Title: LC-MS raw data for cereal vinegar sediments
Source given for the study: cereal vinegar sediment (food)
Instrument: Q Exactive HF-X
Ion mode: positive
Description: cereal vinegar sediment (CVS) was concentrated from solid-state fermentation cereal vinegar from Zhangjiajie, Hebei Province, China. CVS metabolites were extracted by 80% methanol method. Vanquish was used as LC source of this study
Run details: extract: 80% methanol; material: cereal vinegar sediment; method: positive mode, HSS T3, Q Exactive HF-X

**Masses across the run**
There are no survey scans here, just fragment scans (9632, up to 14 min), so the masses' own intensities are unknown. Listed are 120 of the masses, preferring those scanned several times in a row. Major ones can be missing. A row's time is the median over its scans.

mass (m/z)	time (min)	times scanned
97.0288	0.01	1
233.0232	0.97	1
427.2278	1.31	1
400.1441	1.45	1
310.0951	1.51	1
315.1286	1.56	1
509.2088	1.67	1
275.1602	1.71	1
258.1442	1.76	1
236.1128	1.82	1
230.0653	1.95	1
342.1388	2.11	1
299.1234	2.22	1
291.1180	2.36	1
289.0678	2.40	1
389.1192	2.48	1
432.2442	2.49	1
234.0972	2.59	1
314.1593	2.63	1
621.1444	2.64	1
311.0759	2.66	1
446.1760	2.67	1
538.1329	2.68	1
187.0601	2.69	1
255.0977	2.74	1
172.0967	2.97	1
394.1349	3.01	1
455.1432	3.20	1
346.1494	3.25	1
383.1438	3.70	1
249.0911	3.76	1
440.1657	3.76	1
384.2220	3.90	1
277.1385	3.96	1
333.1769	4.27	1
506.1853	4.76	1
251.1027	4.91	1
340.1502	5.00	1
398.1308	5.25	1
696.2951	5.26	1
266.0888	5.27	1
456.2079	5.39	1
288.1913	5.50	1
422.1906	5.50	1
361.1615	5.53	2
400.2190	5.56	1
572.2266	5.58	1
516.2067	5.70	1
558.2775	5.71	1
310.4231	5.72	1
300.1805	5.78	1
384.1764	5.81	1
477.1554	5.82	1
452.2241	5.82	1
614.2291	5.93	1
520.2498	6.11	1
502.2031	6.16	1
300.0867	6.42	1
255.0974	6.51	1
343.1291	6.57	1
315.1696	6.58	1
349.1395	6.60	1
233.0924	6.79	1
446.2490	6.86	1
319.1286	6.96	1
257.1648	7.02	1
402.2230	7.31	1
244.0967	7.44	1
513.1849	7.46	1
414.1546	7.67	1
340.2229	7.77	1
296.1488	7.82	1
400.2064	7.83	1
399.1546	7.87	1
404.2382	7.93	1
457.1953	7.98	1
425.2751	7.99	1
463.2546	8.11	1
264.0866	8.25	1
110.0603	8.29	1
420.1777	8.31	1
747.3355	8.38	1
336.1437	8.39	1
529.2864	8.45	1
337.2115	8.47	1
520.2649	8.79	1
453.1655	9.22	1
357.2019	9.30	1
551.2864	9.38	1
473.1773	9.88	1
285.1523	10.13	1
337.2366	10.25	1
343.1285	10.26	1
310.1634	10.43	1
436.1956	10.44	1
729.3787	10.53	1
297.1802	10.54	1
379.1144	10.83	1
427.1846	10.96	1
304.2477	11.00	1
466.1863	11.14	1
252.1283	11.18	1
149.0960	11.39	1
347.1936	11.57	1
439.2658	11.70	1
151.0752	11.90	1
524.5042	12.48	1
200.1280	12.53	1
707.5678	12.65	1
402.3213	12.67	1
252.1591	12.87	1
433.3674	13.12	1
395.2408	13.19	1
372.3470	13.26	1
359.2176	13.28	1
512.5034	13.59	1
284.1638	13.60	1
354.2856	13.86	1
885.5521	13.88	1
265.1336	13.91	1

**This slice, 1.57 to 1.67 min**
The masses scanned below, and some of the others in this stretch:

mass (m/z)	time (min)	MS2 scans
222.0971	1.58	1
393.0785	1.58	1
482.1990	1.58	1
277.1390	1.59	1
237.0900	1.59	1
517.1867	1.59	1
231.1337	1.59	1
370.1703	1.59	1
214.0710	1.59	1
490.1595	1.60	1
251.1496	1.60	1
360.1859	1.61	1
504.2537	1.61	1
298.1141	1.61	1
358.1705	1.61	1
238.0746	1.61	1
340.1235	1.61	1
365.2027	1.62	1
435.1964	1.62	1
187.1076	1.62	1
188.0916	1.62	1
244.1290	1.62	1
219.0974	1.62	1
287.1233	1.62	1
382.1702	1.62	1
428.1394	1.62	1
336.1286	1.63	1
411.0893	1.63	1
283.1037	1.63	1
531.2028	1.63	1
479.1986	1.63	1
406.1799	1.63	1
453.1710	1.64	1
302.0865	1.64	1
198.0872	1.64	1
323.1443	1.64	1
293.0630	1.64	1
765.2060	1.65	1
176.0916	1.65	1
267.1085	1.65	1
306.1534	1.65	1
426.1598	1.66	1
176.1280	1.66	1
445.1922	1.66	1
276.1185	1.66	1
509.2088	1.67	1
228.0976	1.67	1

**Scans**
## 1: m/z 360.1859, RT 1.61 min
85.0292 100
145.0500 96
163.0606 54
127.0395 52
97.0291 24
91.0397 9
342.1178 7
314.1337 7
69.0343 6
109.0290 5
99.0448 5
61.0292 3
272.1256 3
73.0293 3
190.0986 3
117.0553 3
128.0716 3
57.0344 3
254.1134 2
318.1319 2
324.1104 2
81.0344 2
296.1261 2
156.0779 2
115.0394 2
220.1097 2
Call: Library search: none. No confident formula. By mass alone: 145.0500 C6H9O4+, 127.0395 C6H7O3+, 109.0290 C6H5O2+, 97.0291 C5H5O2+, 91.0397 C3H7O3+, 85.0292 C4H5O2+, 69.0343 C4H5O+.

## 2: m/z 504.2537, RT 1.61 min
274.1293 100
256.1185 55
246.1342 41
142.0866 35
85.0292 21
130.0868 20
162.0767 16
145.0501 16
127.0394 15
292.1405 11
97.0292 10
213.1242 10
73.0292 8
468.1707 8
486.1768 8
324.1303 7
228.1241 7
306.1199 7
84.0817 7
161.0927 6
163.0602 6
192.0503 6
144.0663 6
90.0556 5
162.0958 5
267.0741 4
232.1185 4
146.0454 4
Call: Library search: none. No confident formula. By mass alone: 162.0767 C6H12NO4+, 161.0927 C6H13N2O3+, 145.0501 C6H9O4+, 144.0663 C6H10NO3+, 142.0866 C7H12NO2+, 130.0868 C6H12NO2+, 127.0394 C6H7O3+, 97.0292 C5H5O2+, 85.0292 C4H5O2+, 84.0817 C5H10N+, 73.0292 C3H5O2+.

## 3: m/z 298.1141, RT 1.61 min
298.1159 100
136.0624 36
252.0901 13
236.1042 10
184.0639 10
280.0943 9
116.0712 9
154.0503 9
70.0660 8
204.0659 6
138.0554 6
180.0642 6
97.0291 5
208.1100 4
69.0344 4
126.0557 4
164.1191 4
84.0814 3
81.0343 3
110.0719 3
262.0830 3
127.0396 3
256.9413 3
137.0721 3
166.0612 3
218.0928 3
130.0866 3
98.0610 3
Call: Tentative composition C11H16N5O5+. The call may need more than this one scan.
Fragment ions:
  m/z 69.0344 C4H5O+
  m/z 70.0660 C4H8N+
  m/z 81.0343 C5H5O+
  m/z 84.0814 C5H10N+
  m/z 97.0291 C5H5O2+
  m/z 98.0610 C5H8NO+
  m/z 110.0719 C5H8N3+
  m/z 116.0712 C5H10NO2+
  m/z 126.0557 C6H8NO2+
  m/z 127.0396 C6H7O3+
  m/z 130.0866 C6H12NO2+
  m/z 136.0624 C5H6N5+
  m/z 137.0721 C7H9N2O+
  m/z 138.0554 C7H8NO2+
  m/z 154.0503 C7H8NO3+
  m/z 164.1191 C9H14N3+
  m/z 166.0612 C7H8N3O2+
  m/z 180.0642 C7H8N4O2+•
  m/z 204.0659 C9H8N4O2+•
  m/z 298.1159 C11H16N5O5+ precursor

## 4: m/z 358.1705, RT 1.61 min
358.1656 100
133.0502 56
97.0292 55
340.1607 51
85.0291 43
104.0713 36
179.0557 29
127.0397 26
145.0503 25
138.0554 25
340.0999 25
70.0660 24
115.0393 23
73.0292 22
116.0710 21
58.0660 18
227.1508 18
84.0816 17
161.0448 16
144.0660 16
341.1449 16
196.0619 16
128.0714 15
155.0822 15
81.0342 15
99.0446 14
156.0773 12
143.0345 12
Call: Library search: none. No confident formula. Losses from the precursor: NH3 to 341.1449, H2O to 340.1607. By mass alone: 156.0773 C6H10N3O2+, 155.0822 C7H11N2O2+, 145.0503 C6H9O4+, 144.0660 C6H10NO3+, 143.0345 C6H7O4+, 138.0554 C7H8NO2+, 133.0502 C5H9O4+, 128.0714 C6H10NO2+, 127.0397 C6H7O3+, 116.0710 C5H10NO2+, 115.0393 C5H7O3+, 104.0713 C4H10NO2+, 99.0446 C5H7O2+, 97.0292 C5H5O2+, 85.0291 C4H5O2+, 84.0816 C5H10N+, 81.0342 C5H5O+, 73.0292 C3H5O2+, 70.0660 C4H8N+. Commonly read as 84.0816 (lysine or pipecolate immonium), 70.0660 (proline immonium), though other structures fit.

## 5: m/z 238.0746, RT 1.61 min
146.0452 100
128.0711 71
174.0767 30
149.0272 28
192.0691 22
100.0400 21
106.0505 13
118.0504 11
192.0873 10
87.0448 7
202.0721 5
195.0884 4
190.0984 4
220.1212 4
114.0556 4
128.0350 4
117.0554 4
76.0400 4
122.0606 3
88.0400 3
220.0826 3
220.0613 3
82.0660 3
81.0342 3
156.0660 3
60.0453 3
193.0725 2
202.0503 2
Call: Likely formula C8H15NO5S ([M+H]+, ion C8H16NO5S+). Likely class: Carboxylic acids and derivatives.
Fragment ions:
  m/z 87.0448 C4H7O2+
  m/z 100.0400 C4H6NO2+
  m/z 106.0505 C3H8NO3+
  m/z 114.0556 C5H8NO2+
  m/z 118.0504 C4H8NO3+
  m/z 128.0350 C5H6NO3+
  m/z 128.0711 C6H10NO2+
  m/z 146.0452 C5H8NO4+ (C3H8OS lost)
  m/z 149.0272 C5H9O3S+ (C3H7NO2 lost)
  m/z 174.0767 C7H12NO4+ (CH4OS lost)
  m/z 192.0691 C7H14NO3S+ (CH2O2 lost)
  m/z 192.0873 C7H14NO5+ (CH2S lost)
  m/z 202.0721 C8H12NO5+

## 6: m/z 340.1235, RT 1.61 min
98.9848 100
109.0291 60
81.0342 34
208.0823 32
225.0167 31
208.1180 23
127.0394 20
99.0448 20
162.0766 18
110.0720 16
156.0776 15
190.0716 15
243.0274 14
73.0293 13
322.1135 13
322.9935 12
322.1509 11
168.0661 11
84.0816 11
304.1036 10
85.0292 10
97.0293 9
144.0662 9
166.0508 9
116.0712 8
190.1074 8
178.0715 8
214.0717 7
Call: Likely formula C12H21NO10 ([M+H]+, ion C12H22NO10+). This scan alone may not settle the call.
Fragment ions:
  m/z 73.0293 C3H5O2+
  m/z 81.0342 C5H5O+
  m/z 84.0816 C5H10N+
  m/z 85.0292 C4H5O2+
  m/z 97.0293 C5H5O2+
  m/z 99.0448 C5H7O2+
  m/z 109.0291 C6H5O2+
  m/z 116.0712 C5H10NO2+
  m/z 127.0394 C6H7O3+
  m/z 144.0662 C6H10NO3+
  m/z 162.0766 C6H12NO4+
  m/z 166.0508 C8H8NO3+
  m/z 168.0661 C8H10NO3+
  m/z 178.0715 C6H12NO5+
  m/z 190.0716 C7H12NO5+
  m/z 190.1074 C8H16NO4+
  m/z 208.0823 C7H14NO6+
  m/z 208.1180 C8H18NO5+
  m/z 214.0717 C9H12NO5+
  m/z 304.1036 C12H18NO8+ (2 H2O lost)

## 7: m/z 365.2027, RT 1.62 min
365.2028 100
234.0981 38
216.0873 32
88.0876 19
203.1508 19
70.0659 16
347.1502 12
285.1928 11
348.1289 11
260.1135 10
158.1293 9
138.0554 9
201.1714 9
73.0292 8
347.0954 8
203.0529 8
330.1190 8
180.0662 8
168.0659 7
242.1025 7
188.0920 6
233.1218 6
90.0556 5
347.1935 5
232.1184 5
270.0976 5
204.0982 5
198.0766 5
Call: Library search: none. No confident formula. Losses from the precursor: H2O to 347.1935, C6H10O5 to 203.1508. By mass alone: 158.1293 C7H16N3O+, 138.0554 C7H8NO2+, 90.0556 C3H8NO2+, 88.0876 C3H10N3+, 73.0292 C3H5O2+, 70.0659 C4H8N+. Commonly read as 70.0659 (proline immonium), though other structures fit.

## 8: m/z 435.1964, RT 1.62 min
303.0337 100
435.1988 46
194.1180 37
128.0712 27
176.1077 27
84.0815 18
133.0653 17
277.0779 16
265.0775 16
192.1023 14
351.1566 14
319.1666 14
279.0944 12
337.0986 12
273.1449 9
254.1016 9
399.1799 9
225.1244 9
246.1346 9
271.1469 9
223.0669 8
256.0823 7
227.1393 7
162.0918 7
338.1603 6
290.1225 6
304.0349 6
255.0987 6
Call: Tentative composition C18H31N2O10+. Another ion of the same compound would help confirm this.
Fragment ions:
  m/z 84.0815 C5H10N+
  m/z 128.0712 C6H10NO2+
  m/z 133.0653 C9H9O+
  m/z 162.0918 C10H12NO+
  m/z 176.1077 C11H14NO+
  m/z 192.1023 C11H14NO2+
  m/z 194.1180 C11H16NO2+
  m/z 225.1244 C11H17N2O3+
  m/z 227.1393 C11H19N2O3+
  m/z 246.1346 C11H20NO5+
  m/z 255.0987 C11H15N2O5+
  m/z 256.0823 C11H14NO6+
  m/z 273.1449 C12H21N2O5+
  m/z 319.1666 C17H23N2O4+
  m/z 338.1603 C17H24NO6+
  m/z 351.1566 C17H23N2O6+
  m/z 435.1988 C18H31N2O10+ precursor

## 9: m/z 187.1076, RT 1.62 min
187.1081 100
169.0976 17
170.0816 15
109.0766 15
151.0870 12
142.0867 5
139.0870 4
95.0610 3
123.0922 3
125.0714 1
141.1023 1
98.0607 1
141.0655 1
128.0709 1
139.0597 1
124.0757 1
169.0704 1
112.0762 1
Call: Likely formula C8H14N2O3 ([M+H]+, ion C8H15N2O3+). Likely class: Azoles.
Fragment ions:
  m/z 95.0610 C5H7N2+ (C3H8O3 lost)
  m/z 98.0607 C5H8NO+ (C3H7NO2 lost)
  m/z 109.0766 C6H9N2+ (C2H6O3 lost)
  m/z 123.0922 C7H11N2+ (CH2O2 + H2O lost)
  m/z 125.0714 C6H9N2O+ (C2H6O2 lost)
  m/z 128.0709 C6H10NO2+ (C2H5NO lost)
  m/z 139.0870 C7H11N2O+ (CH4O2 lost)
  m/z 141.0655 C6H9N2O2+ (C2H6O lost)
  m/z 141.1023 C7H13N2O+ (CH2O2 lost)
  m/z 142.0867 C7H12NO2+ (CH3NO lost)
  m/z 151.0870 C8H11N2O+ (2 H2O lost)
  m/z 169.0976 C8H13N2O2+ (H2O lost)
  m/z 170.0816 C8H12NO3+ (NH3 lost)
  m/z 187.1081 C8H15N2O3+ precursor

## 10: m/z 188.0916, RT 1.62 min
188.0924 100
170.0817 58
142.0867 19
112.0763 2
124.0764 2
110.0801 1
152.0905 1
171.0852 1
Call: Composition C8H14NO4+; not identified further.
Fragment ions:
  m/z 142.0867 C7H12NO2+ (CH2O2 lost)
  m/z 170.0817 C8H12NO3+ (H2O lost)
  m/z 188.0924 C8H14NO4+ precursor

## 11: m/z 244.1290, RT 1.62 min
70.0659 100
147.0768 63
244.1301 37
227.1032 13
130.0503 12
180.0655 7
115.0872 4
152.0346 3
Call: Composition C10H18N3O4+; not identified further. Likely class: Carboxylic acids and derivatives.
Fragment ions:
  m/z 70.0659 C4H8N+
  m/z 130.0503 C5H8NO3+
  m/z 147.0768 C5H11N2O3+ (C5H7NO lost)
  m/z 180.0655 C9H10NO3+
  m/z 227.1032 C10H15N2O4+ (NH3 lost)
  m/z 244.1301 C10H18N3O4+ precursor

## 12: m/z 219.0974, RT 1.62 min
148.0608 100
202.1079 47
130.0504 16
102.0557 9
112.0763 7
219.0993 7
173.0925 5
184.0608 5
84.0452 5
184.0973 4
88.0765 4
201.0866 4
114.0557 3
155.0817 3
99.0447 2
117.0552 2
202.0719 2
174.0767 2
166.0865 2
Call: Likely formula C8H14N2O5 ([M+H]+, ion C8H15N2O5+).
Fragment ions:
  m/z 84.0452 C4H6NO+
  m/z 102.0557 C4H8NO2+
  m/z 112.0763 C6H10NO+
  m/z 130.0504 C5H8NO3+ (C3H7NO2 lost)
  m/z 148.0608 C5H10NO4+ (C3H5NO lost)
  m/z 173.0925 C7H13N2O3+ (CH2O2 lost)
  m/z 184.0608 C8H10NO4+ (H2O + NH3 lost)
  m/z 219.0993 C8H15N2O5+ precursor
Structure candidates for C8H14N2O5 [M+H]+, most likely first:
  Alanine glutamate, CC(N)C(=O)NC(CCC(=O)O)C(=O)O 11%
  something else 89%

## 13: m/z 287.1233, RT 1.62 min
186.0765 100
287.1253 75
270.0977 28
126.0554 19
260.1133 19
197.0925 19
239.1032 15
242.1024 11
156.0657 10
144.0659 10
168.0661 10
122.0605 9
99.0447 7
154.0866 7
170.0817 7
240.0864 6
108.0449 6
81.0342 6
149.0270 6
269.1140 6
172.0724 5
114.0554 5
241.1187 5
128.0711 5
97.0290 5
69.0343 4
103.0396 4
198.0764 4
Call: Composition C12H19N2O6+; not identified further. Likely class: Carboxylic acids and derivatives.
Fragment ions:
  m/z 69.0343 C4H5O+
  m/z 81.0342 C5H5O+
  m/z 97.0290 C5H5O2+
  m/z 99.0447 C5H7O2+
  m/z 103.0396 C4H7O3+
  m/z 108.0449 C6H6NO+
  m/z 114.0554 C5H8NO2+
  m/z 122.0605 C7H8NO+
  m/z 126.0554 C6H8NO2+
  m/z 128.0711 C6H10NO2+
  m/z 144.0659 C6H10NO3+
  m/z 154.0866 C8H12NO2+
  m/z 156.0657 C7H10NO3+
  m/z 168.0661 C8H10NO3+
  m/z 170.0817 C8H12NO3+
  m/z 186.0765 C8H12NO4+
  m/z 197.0925 C9H13N2O3+ (C3H6O3 lost)
  m/z 239.1032 C11H15N2O4+ (CH4O2 lost)
  m/z 241.1187 C11H17N2O4+ (CH2O2 lost)
  m/z 242.1024 C11H16NO5+ (CH3NO lost)
  m/z 260.1133 C11H18NO6+ (HCN lost)
  m/z 269.1140 C12H17N2O5+ (H2O lost)
  m/z 270.0977 C12H16NO6+ (NH3 lost)
  m/z 287.1253 C12H19N2O6+ precursor

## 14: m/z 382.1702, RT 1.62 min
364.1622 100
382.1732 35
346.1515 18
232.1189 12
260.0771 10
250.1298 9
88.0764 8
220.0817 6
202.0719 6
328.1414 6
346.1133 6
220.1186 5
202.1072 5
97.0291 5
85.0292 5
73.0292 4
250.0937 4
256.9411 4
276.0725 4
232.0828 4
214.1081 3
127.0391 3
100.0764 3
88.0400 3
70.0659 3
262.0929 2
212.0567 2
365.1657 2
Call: Likely formula C15H27NO10 ([M+H]+, ion C15H28NO10+).
Fragment ions:
  m/z 73.0292 C3H5O2+
  m/z 85.0292 C4H5O2+
  m/z 88.0764 C4H10NO+
  m/z 97.0291 C5H5O2+
  m/z 202.0719 C8H12NO5+
  m/z 220.0817 C8H14NO6+
  m/z 220.1186 C9H18NO5+
  m/z 232.1189 C10H18NO5+
  m/z 250.0937 C9H16NO7+
  m/z 250.1298 C10H20NO6+
  m/z 328.1414 C15H22NO7+ (3 H2O lost)
  m/z 346.1515 C15H24NO8+ (2 H2O lost)
  m/z 364.1622 C15H26NO9+ (H2O lost)
  m/z 382.1732 C15H28NO10+ precursor

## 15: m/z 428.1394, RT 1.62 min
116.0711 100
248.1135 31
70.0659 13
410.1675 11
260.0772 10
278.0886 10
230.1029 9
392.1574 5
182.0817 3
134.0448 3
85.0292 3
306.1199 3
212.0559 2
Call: Tentative composition C15H26NO13+.
Fragment ions:
  m/z 70.0659 C4H8N+
  m/z 116.0711 C5H10NO2+
  m/z 230.1029 C10H16NO5+
  m/z 248.1135 C10H18NO6+
  m/z 260.0772 C10H14NO7+
  m/z 278.0886 C10H16NO8+

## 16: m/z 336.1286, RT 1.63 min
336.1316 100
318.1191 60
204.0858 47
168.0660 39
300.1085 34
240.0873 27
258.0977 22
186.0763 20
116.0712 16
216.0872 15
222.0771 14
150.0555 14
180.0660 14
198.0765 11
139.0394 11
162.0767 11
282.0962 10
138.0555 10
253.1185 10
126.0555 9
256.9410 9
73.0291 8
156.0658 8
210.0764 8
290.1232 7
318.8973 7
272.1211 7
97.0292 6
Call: Composition C13H22NO9+; not identified further.
Fragment ions:
  m/z 73.0291 C3H5O2+
  m/z 97.0292 C5H5O2+
  m/z 116.0712 C5H10NO2+
  m/z 126.0555 C6H8NO2+
  m/z 138.0555 C7H8NO2+
  m/z 139.0394 C7H7O3+
  m/z 150.0555 C8H8NO2+
  m/z 156.0658 C7H10NO3+
  m/z 162.0767 C6H12NO4+
  m/z 168.0660 C8H10NO3+
  m/z 180.0660 C9H10NO3+
  m/z 186.0763 C8H12NO4+
  m/z 198.0765 C9H12NO4+
  m/z 210.0764 C10H12NO4+
  m/z 216.0872 C9H14NO5+
  m/z 222.0771 C11H12NO4+
  m/z 240.0873 C11H14NO5+
  m/z 258.0977 C11H16NO6+ (C2H6O3 lost)
  m/z 300.1085 C13H18NO7+ (2 H2O lost)
  m/z 318.1191 C13H20NO8+ (H2O lost)
  m/z 336.1316 C13H22NO9+ precursor

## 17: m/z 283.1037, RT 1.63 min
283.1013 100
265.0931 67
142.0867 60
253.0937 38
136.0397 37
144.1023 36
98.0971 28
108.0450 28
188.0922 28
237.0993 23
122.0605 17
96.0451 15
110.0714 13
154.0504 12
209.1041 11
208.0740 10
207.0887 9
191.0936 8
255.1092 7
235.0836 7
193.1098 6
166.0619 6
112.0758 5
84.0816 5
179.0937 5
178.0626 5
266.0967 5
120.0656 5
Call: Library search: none. No confident formula. Losses from the precursor: CO to 255.1092, CH2O to 253.0937, CH2O2 to 237.0993, C2H2O3 to 209.1041. By mass alone: 154.0504 C7H8NO3+, 144.1023 C7H14NO2+, 142.0867 C7H12NO2+, 122.0605 C7H8NO+, 120.0656 C4H10NO3+, 112.0758 C6H10NO+, 110.0714 C5H8N3+, 108.0450 C6H6NO+, 98.0971 C6H12N+, 96.0451 C5H6NO+, 84.0816 C5H10N+. Commonly read as 110.0714 (histidine immonium), though other structures fit.

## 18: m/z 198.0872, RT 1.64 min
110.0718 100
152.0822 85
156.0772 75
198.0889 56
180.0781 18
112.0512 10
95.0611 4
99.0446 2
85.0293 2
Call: Neutral formula C8H11N3O3 ([M+H]+); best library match N-Acetylhistidine, SMILES CC(=O)NC(Cc1cnc[nH]1)C(=O)O. Belongs to Carboxylic acids and derivatives.
Fragment ions:
  m/z 95.0611 C5H7N2+
  m/z 110.0718 C5H8N3+ histidine immonium
  m/z 152.0822 C7H10N3O+ (CH2O2 lost)
  m/z 156.0772 C6H10N3O2+ (C2H2O lost)
  m/z 180.0781 C8H10N3O2+ (H2O lost)
  m/z 198.0889 C8H12N3O3+ precursor

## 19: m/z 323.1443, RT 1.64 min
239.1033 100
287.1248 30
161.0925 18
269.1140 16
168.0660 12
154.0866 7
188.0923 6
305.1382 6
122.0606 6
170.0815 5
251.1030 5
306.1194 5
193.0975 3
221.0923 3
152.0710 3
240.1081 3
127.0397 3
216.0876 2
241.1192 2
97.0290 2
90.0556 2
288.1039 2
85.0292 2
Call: Likely formula C12H22N2O8 ([M+H]+, ion C12H23N2O8+). Likely class: Carboxylic acids and derivatives.
Fragment ions:
  m/z 122.0606 C7H8NO+
  m/z 154.0866 C8H12NO2+
  m/z 161.0925 C6H13N2O3+
  m/z 168.0660 C8H10NO3+
  m/z 170.0815 C8H12NO3+
  m/z 188.0923 C8H14NO4+
  m/z 239.1033 C11H15N2O4+
  m/z 251.1030 C12H15N2O4+
  m/z 269.1140 C12H17N2O5+ (3 H2O lost)
  m/z 287.1248 C12H19N2O6+ (2 H2O lost)
  m/z 306.1194 C12H20NO8+ (NH3 lost)

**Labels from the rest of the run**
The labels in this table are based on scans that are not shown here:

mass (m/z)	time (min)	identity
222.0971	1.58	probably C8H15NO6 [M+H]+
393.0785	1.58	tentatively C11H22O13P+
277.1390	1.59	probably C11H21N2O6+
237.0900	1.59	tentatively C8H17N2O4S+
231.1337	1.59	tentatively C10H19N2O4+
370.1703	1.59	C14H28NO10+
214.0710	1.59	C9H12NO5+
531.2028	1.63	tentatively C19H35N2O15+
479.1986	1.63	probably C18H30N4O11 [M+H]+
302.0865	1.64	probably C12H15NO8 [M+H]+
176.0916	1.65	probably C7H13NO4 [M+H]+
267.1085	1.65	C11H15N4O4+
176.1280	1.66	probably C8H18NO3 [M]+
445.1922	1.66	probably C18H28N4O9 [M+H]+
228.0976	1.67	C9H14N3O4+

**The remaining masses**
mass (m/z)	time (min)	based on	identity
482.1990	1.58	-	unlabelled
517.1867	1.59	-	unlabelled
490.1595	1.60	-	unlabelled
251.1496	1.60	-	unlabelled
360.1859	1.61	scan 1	unlabelled
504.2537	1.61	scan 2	unlabelled
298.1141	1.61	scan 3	tentatively C11H16N5O5+
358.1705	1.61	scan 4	unlabelled
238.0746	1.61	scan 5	probably C8H15NO5S [M+H]+
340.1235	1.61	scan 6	probably C12H21NO10 [M+H]+
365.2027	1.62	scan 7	unlabelled
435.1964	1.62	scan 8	tentatively C18H31N2O10+
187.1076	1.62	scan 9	probably C8H14N2O3 [M+H]+
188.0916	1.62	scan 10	C8H14NO4+
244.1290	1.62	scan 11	C10H18N3O4+
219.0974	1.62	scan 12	probably C8H14N2O5 [M+H]+
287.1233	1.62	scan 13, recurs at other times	C12H19N2O6+ (perhaps background, or a peak's tail)
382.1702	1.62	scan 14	probably C15H27NO10 [M+H]+
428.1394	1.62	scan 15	tentatively C15H26NO13+
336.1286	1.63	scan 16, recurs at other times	C13H22NO9+ (perhaps background, or a peak's tail)
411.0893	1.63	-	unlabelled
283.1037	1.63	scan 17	unlabelled
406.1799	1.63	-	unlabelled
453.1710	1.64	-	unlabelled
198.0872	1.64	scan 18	putatively N-Acetylhistidine, C8H11N3O3 [M+H]+
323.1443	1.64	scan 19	probably C12H22N2O8 [M+H]+
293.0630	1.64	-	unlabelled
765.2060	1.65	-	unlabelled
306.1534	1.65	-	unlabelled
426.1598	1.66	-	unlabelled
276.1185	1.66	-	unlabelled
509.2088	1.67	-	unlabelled